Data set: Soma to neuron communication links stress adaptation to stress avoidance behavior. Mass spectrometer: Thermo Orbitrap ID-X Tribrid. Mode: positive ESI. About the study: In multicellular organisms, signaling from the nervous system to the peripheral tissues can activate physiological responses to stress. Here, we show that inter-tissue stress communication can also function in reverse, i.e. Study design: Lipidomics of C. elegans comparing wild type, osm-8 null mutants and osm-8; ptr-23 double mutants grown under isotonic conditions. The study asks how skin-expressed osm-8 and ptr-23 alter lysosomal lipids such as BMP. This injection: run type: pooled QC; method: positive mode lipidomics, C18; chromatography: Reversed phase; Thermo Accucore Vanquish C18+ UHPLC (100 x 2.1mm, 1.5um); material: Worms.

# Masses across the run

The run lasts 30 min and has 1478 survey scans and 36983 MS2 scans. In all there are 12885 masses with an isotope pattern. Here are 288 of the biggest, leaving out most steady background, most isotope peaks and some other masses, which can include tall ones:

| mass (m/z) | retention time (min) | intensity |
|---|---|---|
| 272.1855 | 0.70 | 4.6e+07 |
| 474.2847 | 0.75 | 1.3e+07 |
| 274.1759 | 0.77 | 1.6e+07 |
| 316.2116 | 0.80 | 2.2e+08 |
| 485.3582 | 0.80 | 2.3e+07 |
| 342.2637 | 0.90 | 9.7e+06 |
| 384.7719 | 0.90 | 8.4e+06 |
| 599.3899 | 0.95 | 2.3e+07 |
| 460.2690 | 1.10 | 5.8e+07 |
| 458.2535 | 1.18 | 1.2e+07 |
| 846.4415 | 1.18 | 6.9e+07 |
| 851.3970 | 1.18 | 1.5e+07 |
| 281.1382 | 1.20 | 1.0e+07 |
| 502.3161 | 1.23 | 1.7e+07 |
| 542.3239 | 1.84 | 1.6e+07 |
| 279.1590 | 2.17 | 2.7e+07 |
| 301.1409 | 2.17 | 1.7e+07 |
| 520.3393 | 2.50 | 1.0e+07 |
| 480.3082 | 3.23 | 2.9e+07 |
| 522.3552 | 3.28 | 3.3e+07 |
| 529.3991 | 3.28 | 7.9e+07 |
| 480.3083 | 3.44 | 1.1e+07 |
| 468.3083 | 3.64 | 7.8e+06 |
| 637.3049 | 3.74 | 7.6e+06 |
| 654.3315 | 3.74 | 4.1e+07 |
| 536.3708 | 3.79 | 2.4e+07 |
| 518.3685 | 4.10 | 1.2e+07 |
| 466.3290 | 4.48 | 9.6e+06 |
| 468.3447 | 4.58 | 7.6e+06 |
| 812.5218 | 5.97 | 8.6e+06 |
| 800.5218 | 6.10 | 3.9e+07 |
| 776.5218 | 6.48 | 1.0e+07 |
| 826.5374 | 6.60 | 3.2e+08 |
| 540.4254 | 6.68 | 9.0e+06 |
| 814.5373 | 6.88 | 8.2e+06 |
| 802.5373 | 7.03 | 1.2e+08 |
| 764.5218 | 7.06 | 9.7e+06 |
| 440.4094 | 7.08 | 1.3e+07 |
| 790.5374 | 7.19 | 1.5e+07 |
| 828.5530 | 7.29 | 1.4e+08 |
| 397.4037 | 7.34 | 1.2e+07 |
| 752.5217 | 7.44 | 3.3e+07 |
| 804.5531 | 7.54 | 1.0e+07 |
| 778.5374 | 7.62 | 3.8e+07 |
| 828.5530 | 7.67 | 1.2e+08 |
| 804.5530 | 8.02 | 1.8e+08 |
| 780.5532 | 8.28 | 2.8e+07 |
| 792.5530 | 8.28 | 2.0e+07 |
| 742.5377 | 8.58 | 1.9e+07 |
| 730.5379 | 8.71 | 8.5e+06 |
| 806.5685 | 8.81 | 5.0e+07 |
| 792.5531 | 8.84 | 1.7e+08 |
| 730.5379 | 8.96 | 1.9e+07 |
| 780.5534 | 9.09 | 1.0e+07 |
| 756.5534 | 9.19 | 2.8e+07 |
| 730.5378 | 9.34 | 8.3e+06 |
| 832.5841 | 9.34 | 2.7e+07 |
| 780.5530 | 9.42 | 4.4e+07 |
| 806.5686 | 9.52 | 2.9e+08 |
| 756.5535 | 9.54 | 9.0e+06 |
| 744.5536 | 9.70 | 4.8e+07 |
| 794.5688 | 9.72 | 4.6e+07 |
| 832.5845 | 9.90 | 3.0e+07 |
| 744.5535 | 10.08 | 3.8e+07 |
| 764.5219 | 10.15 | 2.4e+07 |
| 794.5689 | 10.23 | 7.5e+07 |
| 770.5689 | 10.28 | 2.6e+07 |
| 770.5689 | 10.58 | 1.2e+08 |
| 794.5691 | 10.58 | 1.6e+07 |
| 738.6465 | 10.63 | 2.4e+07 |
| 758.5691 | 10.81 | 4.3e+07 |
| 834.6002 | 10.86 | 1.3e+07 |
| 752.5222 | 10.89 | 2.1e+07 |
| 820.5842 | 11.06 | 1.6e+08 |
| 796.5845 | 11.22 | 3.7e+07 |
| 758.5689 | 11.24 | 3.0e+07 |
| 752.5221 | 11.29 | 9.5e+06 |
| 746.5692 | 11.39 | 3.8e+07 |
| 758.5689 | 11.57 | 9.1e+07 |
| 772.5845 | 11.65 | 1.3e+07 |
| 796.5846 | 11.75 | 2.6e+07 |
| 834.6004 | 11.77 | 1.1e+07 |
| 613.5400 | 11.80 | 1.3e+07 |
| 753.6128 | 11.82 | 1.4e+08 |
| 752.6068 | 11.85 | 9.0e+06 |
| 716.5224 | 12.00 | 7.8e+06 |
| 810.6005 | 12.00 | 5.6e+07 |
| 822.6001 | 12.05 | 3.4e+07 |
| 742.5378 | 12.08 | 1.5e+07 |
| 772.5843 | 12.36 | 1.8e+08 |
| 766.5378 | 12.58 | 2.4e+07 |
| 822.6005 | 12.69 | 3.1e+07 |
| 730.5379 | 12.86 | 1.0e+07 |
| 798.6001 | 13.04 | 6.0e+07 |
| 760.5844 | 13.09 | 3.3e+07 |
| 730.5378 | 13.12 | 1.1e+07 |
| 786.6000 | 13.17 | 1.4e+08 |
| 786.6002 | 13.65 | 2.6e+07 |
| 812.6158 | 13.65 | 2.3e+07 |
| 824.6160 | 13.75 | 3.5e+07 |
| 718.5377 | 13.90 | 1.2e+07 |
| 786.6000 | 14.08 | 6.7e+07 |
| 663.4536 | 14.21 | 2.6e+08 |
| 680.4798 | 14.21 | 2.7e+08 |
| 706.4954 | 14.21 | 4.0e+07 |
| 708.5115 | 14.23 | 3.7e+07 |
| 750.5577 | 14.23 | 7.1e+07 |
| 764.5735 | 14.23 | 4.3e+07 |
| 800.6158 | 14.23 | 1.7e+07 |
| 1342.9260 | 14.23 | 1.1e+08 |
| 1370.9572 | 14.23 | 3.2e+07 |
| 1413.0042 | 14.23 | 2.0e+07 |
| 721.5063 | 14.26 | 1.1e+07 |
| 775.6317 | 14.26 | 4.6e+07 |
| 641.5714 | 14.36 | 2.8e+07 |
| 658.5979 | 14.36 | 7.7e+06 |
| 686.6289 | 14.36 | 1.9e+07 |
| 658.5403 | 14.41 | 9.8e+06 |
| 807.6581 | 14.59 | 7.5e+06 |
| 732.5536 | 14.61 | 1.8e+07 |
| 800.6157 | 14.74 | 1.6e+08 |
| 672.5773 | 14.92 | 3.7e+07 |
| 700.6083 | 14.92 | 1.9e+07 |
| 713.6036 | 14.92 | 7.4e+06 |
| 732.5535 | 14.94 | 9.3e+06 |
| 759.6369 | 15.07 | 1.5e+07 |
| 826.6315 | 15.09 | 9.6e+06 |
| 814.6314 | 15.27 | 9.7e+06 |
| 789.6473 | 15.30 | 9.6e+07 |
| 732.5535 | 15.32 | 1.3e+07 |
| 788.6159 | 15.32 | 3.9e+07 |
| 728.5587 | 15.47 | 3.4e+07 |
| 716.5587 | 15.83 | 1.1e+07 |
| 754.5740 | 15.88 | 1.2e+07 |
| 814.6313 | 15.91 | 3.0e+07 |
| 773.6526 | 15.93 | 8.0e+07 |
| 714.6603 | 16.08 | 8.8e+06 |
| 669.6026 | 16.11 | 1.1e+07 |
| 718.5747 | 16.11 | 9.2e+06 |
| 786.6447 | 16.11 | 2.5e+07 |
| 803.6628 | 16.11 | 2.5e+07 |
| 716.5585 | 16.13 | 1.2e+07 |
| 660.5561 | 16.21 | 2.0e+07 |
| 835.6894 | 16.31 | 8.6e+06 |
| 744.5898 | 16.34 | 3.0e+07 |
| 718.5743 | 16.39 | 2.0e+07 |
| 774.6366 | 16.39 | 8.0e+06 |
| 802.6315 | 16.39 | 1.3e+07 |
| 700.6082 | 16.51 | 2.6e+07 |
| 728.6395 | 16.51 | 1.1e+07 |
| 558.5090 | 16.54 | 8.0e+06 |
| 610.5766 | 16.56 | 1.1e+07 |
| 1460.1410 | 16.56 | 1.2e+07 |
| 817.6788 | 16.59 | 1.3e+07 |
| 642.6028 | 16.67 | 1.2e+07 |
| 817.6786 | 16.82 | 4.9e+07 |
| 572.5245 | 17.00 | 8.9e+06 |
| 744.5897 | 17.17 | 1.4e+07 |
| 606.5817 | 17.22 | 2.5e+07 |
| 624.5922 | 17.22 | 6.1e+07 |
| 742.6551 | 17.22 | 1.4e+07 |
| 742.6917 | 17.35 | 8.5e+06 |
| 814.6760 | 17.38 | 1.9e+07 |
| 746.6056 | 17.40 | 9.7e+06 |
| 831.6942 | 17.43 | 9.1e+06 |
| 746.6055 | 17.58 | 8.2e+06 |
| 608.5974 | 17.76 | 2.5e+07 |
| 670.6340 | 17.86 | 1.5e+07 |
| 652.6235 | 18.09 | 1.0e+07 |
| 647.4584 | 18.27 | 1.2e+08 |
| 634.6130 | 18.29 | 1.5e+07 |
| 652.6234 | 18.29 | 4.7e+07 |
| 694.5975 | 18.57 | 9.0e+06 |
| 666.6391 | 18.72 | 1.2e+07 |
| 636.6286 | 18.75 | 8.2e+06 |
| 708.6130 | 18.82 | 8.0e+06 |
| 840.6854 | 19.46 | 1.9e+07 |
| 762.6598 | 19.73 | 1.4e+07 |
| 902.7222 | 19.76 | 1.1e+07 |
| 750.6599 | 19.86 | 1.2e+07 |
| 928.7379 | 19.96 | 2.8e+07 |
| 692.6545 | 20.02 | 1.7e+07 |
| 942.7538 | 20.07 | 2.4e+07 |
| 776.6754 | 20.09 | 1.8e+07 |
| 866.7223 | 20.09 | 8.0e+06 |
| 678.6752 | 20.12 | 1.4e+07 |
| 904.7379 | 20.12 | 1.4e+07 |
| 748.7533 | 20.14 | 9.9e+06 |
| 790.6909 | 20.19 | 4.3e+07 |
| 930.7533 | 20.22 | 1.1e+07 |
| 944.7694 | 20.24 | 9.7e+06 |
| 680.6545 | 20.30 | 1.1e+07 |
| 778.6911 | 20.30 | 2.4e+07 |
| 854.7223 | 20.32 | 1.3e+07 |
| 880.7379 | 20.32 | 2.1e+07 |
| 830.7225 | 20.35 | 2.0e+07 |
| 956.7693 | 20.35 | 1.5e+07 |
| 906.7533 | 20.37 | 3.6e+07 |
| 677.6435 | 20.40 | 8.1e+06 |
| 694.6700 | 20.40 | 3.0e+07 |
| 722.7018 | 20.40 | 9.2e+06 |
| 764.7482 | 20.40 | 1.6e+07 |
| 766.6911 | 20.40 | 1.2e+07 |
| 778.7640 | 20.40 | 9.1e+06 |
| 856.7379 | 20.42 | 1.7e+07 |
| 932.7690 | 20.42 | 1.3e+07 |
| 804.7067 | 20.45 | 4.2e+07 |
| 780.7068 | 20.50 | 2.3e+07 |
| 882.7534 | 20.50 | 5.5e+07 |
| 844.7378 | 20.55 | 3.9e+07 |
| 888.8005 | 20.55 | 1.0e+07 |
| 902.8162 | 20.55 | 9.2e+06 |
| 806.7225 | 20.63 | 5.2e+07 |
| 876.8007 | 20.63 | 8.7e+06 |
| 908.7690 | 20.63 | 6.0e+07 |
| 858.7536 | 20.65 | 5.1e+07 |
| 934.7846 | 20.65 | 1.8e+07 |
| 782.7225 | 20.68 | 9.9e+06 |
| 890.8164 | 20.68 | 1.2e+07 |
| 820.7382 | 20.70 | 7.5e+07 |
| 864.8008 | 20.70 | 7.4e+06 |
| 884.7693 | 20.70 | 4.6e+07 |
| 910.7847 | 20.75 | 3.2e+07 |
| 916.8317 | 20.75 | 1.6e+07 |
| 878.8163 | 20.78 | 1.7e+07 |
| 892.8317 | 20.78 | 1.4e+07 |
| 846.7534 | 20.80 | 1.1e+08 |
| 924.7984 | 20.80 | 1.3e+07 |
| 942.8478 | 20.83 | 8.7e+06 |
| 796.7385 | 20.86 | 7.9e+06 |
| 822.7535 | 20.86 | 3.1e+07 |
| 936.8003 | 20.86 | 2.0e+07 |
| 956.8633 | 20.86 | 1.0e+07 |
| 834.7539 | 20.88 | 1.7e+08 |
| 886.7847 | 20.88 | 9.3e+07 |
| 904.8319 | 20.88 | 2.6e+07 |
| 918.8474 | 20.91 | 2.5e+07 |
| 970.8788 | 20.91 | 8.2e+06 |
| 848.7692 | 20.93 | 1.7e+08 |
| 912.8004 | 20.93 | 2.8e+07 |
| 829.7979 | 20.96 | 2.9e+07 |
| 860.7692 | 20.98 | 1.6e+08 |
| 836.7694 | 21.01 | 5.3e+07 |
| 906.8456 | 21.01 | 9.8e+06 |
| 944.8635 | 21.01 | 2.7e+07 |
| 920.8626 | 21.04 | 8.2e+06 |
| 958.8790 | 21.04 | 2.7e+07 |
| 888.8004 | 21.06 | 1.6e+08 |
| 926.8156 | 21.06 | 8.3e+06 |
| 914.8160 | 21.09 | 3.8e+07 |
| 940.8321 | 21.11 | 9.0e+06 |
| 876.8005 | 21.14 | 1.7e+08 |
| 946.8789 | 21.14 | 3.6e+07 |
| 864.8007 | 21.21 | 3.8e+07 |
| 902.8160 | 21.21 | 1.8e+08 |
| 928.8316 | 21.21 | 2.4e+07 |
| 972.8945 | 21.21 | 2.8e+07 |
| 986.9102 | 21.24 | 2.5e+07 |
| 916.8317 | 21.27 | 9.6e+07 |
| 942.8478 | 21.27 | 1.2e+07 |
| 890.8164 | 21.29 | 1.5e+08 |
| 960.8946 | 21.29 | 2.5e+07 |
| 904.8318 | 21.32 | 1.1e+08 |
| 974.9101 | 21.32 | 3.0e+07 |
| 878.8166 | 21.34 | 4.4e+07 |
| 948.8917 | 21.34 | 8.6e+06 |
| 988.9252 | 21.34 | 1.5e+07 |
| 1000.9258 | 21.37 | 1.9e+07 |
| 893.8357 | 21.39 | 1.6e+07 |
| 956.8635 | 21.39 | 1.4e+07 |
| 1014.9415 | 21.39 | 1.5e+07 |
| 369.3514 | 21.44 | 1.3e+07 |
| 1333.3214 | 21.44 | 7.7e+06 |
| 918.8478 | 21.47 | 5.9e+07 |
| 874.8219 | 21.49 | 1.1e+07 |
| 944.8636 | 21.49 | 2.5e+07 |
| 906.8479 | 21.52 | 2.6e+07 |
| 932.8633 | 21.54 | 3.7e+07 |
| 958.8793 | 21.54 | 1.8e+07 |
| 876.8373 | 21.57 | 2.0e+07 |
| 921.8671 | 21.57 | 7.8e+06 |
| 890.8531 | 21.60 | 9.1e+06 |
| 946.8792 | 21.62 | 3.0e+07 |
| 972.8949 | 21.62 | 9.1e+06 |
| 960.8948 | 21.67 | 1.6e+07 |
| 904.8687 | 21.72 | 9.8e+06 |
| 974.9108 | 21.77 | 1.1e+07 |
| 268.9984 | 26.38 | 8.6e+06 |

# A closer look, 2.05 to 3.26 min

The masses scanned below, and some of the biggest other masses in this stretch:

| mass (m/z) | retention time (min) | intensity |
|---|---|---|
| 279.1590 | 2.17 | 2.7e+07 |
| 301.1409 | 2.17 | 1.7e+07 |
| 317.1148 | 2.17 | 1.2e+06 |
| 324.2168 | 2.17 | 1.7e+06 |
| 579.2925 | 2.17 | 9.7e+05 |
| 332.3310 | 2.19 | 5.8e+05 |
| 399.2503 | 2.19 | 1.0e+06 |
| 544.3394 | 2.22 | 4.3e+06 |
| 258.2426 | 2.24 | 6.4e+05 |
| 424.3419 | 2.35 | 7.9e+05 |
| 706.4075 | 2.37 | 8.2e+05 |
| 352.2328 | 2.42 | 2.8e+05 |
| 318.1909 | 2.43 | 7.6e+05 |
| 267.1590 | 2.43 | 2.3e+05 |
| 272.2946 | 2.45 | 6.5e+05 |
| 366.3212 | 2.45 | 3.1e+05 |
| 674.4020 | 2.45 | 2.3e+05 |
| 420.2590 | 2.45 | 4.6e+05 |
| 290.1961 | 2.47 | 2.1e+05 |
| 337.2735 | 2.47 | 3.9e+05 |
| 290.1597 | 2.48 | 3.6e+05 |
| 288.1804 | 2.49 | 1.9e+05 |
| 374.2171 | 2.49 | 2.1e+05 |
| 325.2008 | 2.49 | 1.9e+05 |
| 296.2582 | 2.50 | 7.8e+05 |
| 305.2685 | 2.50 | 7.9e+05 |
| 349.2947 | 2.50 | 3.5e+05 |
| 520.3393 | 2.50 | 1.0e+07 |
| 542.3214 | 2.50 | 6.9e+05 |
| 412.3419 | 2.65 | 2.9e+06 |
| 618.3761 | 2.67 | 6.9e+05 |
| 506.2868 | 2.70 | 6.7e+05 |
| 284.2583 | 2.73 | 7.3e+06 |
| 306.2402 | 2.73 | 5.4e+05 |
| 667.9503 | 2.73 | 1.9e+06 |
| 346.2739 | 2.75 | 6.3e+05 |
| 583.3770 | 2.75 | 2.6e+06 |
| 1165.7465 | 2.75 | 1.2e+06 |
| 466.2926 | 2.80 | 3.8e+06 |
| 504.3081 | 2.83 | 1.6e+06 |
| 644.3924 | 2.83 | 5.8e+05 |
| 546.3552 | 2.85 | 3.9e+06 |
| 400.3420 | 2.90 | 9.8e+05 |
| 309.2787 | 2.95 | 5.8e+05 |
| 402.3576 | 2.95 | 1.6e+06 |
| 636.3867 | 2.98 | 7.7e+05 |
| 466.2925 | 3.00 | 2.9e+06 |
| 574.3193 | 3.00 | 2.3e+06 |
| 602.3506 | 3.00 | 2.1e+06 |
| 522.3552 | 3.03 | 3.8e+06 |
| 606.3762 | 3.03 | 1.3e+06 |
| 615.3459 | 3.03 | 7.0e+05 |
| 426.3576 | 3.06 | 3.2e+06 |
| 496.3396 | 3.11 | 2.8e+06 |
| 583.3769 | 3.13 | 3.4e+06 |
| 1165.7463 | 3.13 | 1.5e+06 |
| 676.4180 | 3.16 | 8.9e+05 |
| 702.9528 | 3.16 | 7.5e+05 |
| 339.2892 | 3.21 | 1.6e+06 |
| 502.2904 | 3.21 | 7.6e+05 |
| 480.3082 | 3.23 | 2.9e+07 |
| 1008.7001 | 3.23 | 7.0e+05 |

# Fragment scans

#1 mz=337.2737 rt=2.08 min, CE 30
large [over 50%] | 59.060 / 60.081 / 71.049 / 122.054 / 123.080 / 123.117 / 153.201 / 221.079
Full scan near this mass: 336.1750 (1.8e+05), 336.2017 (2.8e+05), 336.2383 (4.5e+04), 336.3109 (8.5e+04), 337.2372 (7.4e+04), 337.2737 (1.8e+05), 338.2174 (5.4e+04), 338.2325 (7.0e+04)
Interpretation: Tentative composition C21H37O3+. This scan alone may not settle the call. Some main peaks are unassigned, so the spectrum may be mixed. The spectrum may be mixed.

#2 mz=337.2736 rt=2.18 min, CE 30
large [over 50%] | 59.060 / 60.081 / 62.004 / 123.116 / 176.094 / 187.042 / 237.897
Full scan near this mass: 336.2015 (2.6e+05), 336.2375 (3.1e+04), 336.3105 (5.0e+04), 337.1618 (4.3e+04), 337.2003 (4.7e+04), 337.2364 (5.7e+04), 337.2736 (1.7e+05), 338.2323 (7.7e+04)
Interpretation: Tentative composition C21H37O3+. This scan alone may not settle the call. Some main peaks are unassigned, so the spectrum may be mixed.

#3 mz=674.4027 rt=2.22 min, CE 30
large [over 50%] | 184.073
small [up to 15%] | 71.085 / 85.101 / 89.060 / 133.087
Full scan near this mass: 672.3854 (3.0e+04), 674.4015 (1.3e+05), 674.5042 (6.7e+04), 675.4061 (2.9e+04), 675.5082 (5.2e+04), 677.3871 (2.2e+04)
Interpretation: Likely the lipid PS 28:3 (C34H60NO10P, [M+H]+).
Peaks: m/z 71.085 C5H11+; m/z 85.101 C6H13+; m/z 184.073 C5H15NO4P+

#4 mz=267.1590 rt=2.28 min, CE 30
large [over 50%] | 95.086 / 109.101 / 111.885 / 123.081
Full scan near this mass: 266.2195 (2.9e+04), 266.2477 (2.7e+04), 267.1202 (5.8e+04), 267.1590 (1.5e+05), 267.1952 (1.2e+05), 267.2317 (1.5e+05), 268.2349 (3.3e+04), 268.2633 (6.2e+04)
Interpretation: Composition C15H23O4+; not identified further.
Peaks: m/z 95.086 C7H11+; m/z 109.101 C8H13+; m/z 123.081 C8H11O+

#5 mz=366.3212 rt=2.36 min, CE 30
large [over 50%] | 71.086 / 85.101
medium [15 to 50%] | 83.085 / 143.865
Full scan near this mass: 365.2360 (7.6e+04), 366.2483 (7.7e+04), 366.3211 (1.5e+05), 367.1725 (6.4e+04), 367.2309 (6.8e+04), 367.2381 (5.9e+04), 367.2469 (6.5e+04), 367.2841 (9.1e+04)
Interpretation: Composition C19H44NO5+; not identified further.
Peaks: m/z 71.086 C5H11+; m/z 83.085 C6H11+; m/z 85.101 C6H13+

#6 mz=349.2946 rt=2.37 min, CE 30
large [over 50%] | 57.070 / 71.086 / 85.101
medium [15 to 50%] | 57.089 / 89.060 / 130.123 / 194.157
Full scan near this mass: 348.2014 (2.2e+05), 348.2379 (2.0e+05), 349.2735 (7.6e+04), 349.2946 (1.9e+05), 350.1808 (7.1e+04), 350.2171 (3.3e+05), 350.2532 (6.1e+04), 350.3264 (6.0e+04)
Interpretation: C19H41O5+; most likely C19H40O5 as [M+H]+. No structure assigned.
Structure candidates for C19H40O5 [M+H]+, most likely first: 0.31 2-[2-[2-(2-undecoxyethoxy)ethoxy]ethoxy]ethanol, CCCCCCCCCCCOCCOCCOCCOCCO; 0.04 2-[2-[2-[2-(8-methyldecoxy)ethoxy]ethoxy]ethoxy]ethanol, CCC(C)CCCCCCCOCCOCCOCCOCCO; 0.65 something else
Peaks: m/z 57.070 C4H9+; m/z 71.086 C5H11+; m/z 85.101 C6H13+

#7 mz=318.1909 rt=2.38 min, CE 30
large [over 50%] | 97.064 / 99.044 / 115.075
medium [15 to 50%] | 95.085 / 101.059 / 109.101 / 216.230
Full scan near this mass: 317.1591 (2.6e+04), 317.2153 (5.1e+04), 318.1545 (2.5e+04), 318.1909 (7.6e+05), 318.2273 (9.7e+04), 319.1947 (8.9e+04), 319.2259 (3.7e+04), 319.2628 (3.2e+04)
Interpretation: Composition C15H28NO6+; not identified further.
Peaks: m/z 95.085 C7H11+; m/z 97.064 C6H9O+; m/z 99.044 C5H7O2+; m/z 101.059 C5H9O2+; m/z 109.101 C8H13+; m/z 115.075 C6H11O2+

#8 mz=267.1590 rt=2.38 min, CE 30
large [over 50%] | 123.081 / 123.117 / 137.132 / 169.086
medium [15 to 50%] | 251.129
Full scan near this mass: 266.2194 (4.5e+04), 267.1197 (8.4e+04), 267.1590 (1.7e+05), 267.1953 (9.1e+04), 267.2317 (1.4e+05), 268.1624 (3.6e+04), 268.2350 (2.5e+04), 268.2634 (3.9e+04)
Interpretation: Composition C15H23O4+; not identified further.
Peaks: m/z 123.081 C8H11O+; m/z 123.117 C9H15+; m/z 137.132 C10H17+; m/z 169.086 C9H13O3+ (loss of C6H10O)

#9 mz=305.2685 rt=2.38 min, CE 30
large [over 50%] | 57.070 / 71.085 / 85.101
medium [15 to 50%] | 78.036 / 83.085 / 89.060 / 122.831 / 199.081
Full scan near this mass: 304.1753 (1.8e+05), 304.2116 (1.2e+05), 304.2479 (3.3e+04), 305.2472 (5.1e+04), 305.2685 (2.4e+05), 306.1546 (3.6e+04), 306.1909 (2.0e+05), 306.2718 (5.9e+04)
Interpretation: C17H37O4+; most likely C17H36O4 as [M+H]+. No structure assigned.
Structure candidates for C17H36O4 [M+H]+, most likely first: 0.17 2-[2-(2-undecoxyethoxy)ethoxy]ethanol, CCCCCCCCCCCOCCOCCOCCO; 0.13 2-[2-[2-(8-methyldecoxy)ethoxy]ethoxy]ethanol, CCC(C)CCCCCCCOCCOCCOCCO; 0.70 something else
Peaks: m/z 57.070 C4H9+; m/z 71.085 C5H11+; m/z 83.085 C6H11+; m/z 85.101 C6H13+

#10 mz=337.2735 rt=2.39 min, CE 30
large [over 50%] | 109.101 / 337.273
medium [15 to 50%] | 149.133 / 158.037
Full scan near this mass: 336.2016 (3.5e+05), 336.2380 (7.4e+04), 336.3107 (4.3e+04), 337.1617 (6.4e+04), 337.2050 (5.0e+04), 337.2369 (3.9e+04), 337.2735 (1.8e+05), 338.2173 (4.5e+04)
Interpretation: Composition C21H37O3+; not identified further. Possibly formed in the source.
Peaks: m/z 109.101 C8H13+; m/z 149.133 C11H17+; m/z 337.273 precursor

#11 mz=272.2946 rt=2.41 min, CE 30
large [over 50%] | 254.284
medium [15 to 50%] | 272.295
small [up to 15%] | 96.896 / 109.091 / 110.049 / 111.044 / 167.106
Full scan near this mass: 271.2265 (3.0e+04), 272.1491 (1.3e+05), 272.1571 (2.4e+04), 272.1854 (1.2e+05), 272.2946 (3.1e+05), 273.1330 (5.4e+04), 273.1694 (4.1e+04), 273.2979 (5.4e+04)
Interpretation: C17H38NO+; most likely C17H37NO as [M+H]+. No structure assigned.
Peaks: m/z 254.284 C17H36N+ (loss of H2O); m/z 272.295 precursor

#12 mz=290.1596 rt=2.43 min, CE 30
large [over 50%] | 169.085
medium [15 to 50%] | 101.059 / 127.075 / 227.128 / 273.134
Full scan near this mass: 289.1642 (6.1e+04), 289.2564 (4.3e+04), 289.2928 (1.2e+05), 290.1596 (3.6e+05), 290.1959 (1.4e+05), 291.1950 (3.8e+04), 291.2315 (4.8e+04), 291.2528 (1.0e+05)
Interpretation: Composition C13H24NO6+; not identified further.
Peaks: m/z 101.059 C5H9O2+; m/z 127.075 C7H11O2+; m/z 169.085 C9H13O3+; m/z 227.128 C12H19O4+ (loss of CH5NO2)

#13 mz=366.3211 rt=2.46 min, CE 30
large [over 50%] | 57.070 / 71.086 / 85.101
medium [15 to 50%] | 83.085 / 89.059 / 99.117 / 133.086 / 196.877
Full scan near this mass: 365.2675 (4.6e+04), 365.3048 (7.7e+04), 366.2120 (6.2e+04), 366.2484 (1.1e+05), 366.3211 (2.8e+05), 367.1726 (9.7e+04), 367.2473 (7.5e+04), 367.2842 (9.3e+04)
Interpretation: Comes out with scan 6, and the two masses fit one molecule, C19H40O5, as [M+H]+ there and [M+NH4]+ here. The ion is then C19H44NO5+.
Structure candidates for C19H40O5 [M+NH4]+, most likely first: 0.11 2-[2-[2-(2-undecoxyethoxy)ethoxy]ethoxy]ethanol, CCCCCCCCCCCOCCOCCOCCOCCO; 0.06 CCCCCCCCCCOCC(C)OCCOCCOCCO (in silico); 0.05 2-[2-[2-[2-(3-methyldecoxy)ethoxy]ethoxy]ethoxy]ethanol, CCCCCCCC(C)CCOCCOCCOCCOCCO; 0.04 2-[2-[2-[2-(4-methyldecoxy)ethoxy]ethoxy]ethoxy]ethanol, CCCCCCC(C)CCCOCCOCCOCCOCCO; 0.74 something else
Peaks: m/z 57.070 C4H9+; m/z 71.086 C5H11+; m/z 83.085 C6H11+; m/z 85.101 C6H13+; m/z 99.117 C7H15+

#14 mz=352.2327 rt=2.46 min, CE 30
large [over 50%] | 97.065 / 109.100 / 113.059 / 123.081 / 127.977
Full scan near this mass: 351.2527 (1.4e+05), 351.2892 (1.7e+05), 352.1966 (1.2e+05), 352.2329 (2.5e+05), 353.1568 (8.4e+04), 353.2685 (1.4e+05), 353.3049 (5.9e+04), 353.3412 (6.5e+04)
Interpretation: Composition C16H34NO7+; not identified further. Another ion of the same compound would help confirm this.
Peaks: m/z 97.065 C6H9O+; m/z 109.100 C8H13+; m/z 113.059 C6H9O2+; m/z 123.081 C8H11O+

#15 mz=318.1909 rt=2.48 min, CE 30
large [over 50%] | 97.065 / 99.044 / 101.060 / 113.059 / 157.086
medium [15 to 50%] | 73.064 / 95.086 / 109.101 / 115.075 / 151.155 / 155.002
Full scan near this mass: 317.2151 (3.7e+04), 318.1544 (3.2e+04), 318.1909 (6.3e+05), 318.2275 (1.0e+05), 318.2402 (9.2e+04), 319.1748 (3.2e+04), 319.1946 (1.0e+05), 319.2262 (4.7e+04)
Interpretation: Tentative composition C15H28NO6+.
Peaks: m/z 73.064 C4H9O+; m/z 95.086 C7H11+; m/z 97.065 C6H9O+; m/z 99.044 C5H7O2+; m/z 101.060 C5H9O2+; m/z 109.101 C8H13+; m/z 113.059 C6H9O2+; m/z 115.075 C6H11O2+; m/z 157.086 C8H13O3+

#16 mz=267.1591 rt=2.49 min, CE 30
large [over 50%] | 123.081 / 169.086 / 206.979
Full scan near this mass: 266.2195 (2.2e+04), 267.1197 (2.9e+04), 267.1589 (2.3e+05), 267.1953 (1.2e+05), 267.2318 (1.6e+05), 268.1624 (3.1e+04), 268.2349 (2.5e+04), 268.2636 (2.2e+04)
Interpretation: Composition C15H23O4+; not identified further.
Peaks: m/z 123.081 C8H11O+; m/z 169.086 C9H13O3+ (loss of C6H10O)

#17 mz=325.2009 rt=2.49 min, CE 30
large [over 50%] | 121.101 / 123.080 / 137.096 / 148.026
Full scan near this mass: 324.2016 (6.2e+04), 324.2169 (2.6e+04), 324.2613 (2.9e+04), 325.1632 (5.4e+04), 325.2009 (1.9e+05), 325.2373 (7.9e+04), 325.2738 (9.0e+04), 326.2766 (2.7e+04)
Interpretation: Tentative composition C18H29O5+. This scan alone may not settle the call. The spectrum may be mixed.
Structure candidates for C18H28O5 [M+H]+, most likely first: 0.07 COC1C=CC(C)(O)C=CC(=O)OC(C)C(C)CCC2OC12C; 0.04 Albocycline D, C=C1C(O)CCC(C)C(C)OC(=O)C=CC(C)(O)C=CC1OC; 0.89 something else
Peaks: m/z 121.101 C9H13+; m/z 123.080 C8H11O+; m/z 137.096 C9H13O+

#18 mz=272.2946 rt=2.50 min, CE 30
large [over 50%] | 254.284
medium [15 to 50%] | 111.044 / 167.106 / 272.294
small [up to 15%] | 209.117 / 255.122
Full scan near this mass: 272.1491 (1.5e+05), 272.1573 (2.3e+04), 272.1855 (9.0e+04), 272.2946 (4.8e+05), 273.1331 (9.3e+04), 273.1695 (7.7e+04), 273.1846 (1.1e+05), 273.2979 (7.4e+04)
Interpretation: C17H38NO+; most likely C17H37NO as [M+H]+. No structure assigned.
Peaks: m/z 254.284 C17H36N+ (loss of H2O); m/z 272.294 precursor

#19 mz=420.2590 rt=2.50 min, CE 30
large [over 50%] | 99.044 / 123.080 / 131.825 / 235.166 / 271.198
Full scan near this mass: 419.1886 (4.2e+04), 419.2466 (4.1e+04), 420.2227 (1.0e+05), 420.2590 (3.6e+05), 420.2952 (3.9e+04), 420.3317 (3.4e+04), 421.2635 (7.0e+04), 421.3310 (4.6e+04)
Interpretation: Tentative composition C20H38NO8+. This scan alone may not settle the call.

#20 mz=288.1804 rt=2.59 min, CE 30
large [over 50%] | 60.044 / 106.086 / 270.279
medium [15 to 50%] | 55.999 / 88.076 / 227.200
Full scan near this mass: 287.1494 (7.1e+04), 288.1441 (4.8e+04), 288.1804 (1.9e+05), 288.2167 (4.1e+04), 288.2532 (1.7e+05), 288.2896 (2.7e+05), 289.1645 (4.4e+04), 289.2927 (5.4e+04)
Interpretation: Tentative composition C14H26NO5+. The spectrum may be mixed.
Peaks: m/z 60.044 C2H6NO+; m/z 88.076 C4H10NO+; m/z 106.086 C4H12NO2+

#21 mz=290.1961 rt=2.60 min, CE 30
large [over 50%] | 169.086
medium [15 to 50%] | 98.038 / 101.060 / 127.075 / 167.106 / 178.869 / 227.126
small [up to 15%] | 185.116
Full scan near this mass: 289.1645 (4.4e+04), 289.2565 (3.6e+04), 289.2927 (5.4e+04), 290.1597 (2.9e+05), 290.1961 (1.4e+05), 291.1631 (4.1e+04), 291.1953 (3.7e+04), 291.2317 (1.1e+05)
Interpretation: C14H28NO5+; most likely C14H24O5 as [M+NH4]+. No structure assigned. Some main peaks are unassigned, so the spectrum may be mixed. The spectrum may be mixed.

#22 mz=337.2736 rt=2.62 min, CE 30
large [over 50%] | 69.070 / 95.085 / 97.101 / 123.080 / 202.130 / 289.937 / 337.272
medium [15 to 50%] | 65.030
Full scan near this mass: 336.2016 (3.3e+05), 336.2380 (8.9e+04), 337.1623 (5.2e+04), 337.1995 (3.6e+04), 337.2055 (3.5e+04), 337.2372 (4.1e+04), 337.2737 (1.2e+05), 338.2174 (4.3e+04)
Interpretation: Tentative composition C21H37O3+. The spectrum may be mixed.
Structure candidates, most likely first: 0.23 Plakortone C, CCC=CC(CC)CC(C)CC1(CC)CC2(CC)OC(=O)CC2O1 as [M+H]+; 0.07 CCCCCC(C)(O)CCC1CCC(=O)C1CCCCCCC(=O)O as [M+H-H2O]+; 0.06 C=CC(C)(CCC=C(C)C)OC(=O)OC1CC(C)CCC1C(C)C as [M+H]+; 0.64 something else
Peaks: m/z 69.070 C5H9+; m/z 95.085 C7H11+; m/z 97.101 C7H13+; m/z 123.080 C8H11O+; m/z 337.272 precursor

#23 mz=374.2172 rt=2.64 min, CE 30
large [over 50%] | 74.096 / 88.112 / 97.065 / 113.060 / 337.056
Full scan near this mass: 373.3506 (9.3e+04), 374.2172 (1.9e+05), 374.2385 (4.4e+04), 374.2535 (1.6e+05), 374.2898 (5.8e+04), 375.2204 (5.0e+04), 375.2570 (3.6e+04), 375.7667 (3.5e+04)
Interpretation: Tentative composition C18H32NO7+. This scan alone may not settle the call. The spectrum may be mixed.
Peaks: m/z 74.096 C4H12N+; m/z 88.112 C5H14N+; m/z 97.065 C6H9O+; m/z 113.060 C6H9O2+

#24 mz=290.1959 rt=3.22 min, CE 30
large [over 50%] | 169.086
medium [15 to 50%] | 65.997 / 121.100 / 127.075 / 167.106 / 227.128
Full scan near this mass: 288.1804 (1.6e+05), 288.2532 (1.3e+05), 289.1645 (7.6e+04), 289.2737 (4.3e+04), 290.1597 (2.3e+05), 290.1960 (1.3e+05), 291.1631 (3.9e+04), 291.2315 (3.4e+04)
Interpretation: Tentative composition C14H28NO5+. Some main peaks are unassigned, so the spectrum may be mixed. The spectrum may be mixed.

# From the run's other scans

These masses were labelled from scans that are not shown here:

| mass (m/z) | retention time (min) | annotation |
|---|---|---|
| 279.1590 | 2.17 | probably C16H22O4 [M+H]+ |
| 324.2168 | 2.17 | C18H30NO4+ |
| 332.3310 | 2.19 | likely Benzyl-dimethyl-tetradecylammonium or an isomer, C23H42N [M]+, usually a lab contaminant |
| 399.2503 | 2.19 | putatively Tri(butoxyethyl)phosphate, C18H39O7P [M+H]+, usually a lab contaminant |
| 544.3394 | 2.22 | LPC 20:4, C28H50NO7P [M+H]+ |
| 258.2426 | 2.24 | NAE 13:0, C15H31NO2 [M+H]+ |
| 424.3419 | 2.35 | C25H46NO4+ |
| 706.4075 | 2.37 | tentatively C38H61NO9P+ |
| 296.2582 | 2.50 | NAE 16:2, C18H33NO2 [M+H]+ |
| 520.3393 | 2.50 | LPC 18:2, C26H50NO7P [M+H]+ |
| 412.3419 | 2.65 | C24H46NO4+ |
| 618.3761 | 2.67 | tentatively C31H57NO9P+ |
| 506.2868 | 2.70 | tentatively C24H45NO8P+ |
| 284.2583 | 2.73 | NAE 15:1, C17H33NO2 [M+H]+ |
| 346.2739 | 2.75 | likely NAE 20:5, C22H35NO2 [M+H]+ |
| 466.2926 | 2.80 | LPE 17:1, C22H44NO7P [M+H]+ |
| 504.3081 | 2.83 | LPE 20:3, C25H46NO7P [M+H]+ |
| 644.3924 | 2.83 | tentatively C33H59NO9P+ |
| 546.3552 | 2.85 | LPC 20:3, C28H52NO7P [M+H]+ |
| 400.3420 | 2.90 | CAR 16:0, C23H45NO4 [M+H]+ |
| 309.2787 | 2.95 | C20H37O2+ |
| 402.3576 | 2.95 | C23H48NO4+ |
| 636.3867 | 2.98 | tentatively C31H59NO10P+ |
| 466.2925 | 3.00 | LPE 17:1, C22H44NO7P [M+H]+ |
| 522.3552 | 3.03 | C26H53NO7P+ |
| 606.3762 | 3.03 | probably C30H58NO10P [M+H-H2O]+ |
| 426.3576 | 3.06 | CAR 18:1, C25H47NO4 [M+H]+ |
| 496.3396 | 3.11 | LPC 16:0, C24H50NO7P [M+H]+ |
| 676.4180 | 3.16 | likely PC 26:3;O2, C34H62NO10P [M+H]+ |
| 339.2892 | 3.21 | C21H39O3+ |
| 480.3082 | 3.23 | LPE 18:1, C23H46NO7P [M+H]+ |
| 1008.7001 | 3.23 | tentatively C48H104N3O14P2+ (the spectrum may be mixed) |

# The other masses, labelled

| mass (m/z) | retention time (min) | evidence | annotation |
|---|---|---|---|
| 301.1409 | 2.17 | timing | probably [M+Na]+ of the molecule that gives 279.1590 (C16H22O4) |
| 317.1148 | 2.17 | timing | probably [M+K]+ of the molecule that gives 279.1590 (C16H22O4) |
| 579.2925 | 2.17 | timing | probably [2M+Na]+ of the molecule that gives 279.1590 (C16H22O4) |
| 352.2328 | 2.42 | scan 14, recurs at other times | probably C16H34NO7+ (perhaps background, or a peak's tail) |
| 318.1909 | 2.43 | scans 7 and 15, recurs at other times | C15H28NO6+ (perhaps background, or a peak's tail) |
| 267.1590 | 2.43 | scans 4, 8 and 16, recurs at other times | C15H23O4+ (perhaps background, or a peak's tail) |
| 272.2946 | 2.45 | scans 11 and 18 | probably C17H37NO [M+H]+ |
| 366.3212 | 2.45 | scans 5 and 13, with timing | probably [M+NH4]+ of the molecule that gives 349.2947 (C19H40O5) |
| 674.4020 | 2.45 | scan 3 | likely PS 28:3, C34H60NO10P [M+H]+ |
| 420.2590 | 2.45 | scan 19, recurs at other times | tentatively C20H38NO8+ (perhaps background, or a peak's tail) |
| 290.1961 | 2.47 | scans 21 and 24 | probably C14H24O5 [M+NH4]+ (the spectrum may be mixed) |
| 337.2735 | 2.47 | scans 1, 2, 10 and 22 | tentatively C21H37O3+ (the spectrum may be mixed) |
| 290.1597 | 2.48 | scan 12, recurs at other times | C13H24NO6+ (perhaps background, or a peak's tail) |
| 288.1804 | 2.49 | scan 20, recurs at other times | tentatively C14H26NO5+ (the spectrum may be mixed) (perhaps background, or a peak's tail) |
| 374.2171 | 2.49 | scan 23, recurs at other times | tentatively C18H32NO7+ (the spectrum may be mixed) (perhaps background, or a peak's tail) |
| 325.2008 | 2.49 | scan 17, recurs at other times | tentatively C18H29O5+ (the spectrum may be mixed) (perhaps background, or a peak's tail) |
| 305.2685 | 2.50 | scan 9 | probably C17H36O4 [M+H]+ |
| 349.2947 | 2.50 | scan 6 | probably C19H40O5 [M+H]+ |
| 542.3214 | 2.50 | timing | probably [M+Na]+ of the molecule that gives 520.3393 (LPC 18:2) |
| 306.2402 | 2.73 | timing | probably [M+Na]+ of the molecule that gives 284.2583 (NAE 15:1) |
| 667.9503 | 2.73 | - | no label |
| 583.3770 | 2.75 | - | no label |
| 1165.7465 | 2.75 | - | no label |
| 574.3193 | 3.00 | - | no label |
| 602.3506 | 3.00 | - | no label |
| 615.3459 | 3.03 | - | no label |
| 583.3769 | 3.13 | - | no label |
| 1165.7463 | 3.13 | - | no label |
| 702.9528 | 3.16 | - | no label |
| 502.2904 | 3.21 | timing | probably [M+Na]+ of the molecule that gives 480.3082 (LPE 18:1) |

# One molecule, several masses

- At 2.17 min, 4 masses probably come from one molecule, C16H22O4: 279.1590 [M+H]+, 301.1409 [M+Na]+, 317.1148 [M+K]+ and 579.2925 [2M+Na]+.
- At 2.50 min, 2 masses probably come from one molecule, LPC 18:2 (C26H50NO7P): 520.3393 [M+H]+ and 542.3214 [M+Na]+.
- At 2.50 min, 2 masses probably come from one molecule, C19H40O5: 349.2947 [M+H]+ and 366.3212 [M+NH4]+.
- At 2.73 min, 2 masses probably come from one molecule, NAE 15:1 (C17H33NO2): 284.2583 [M+H]+ and 306.2402 [M+Na]+.
- At 3.23 min, 2 masses probably come from one molecule, LPE 18:1 (C23H46NO7P): 480.3082 [M+H]+ and 502.2904 [M+Na]+.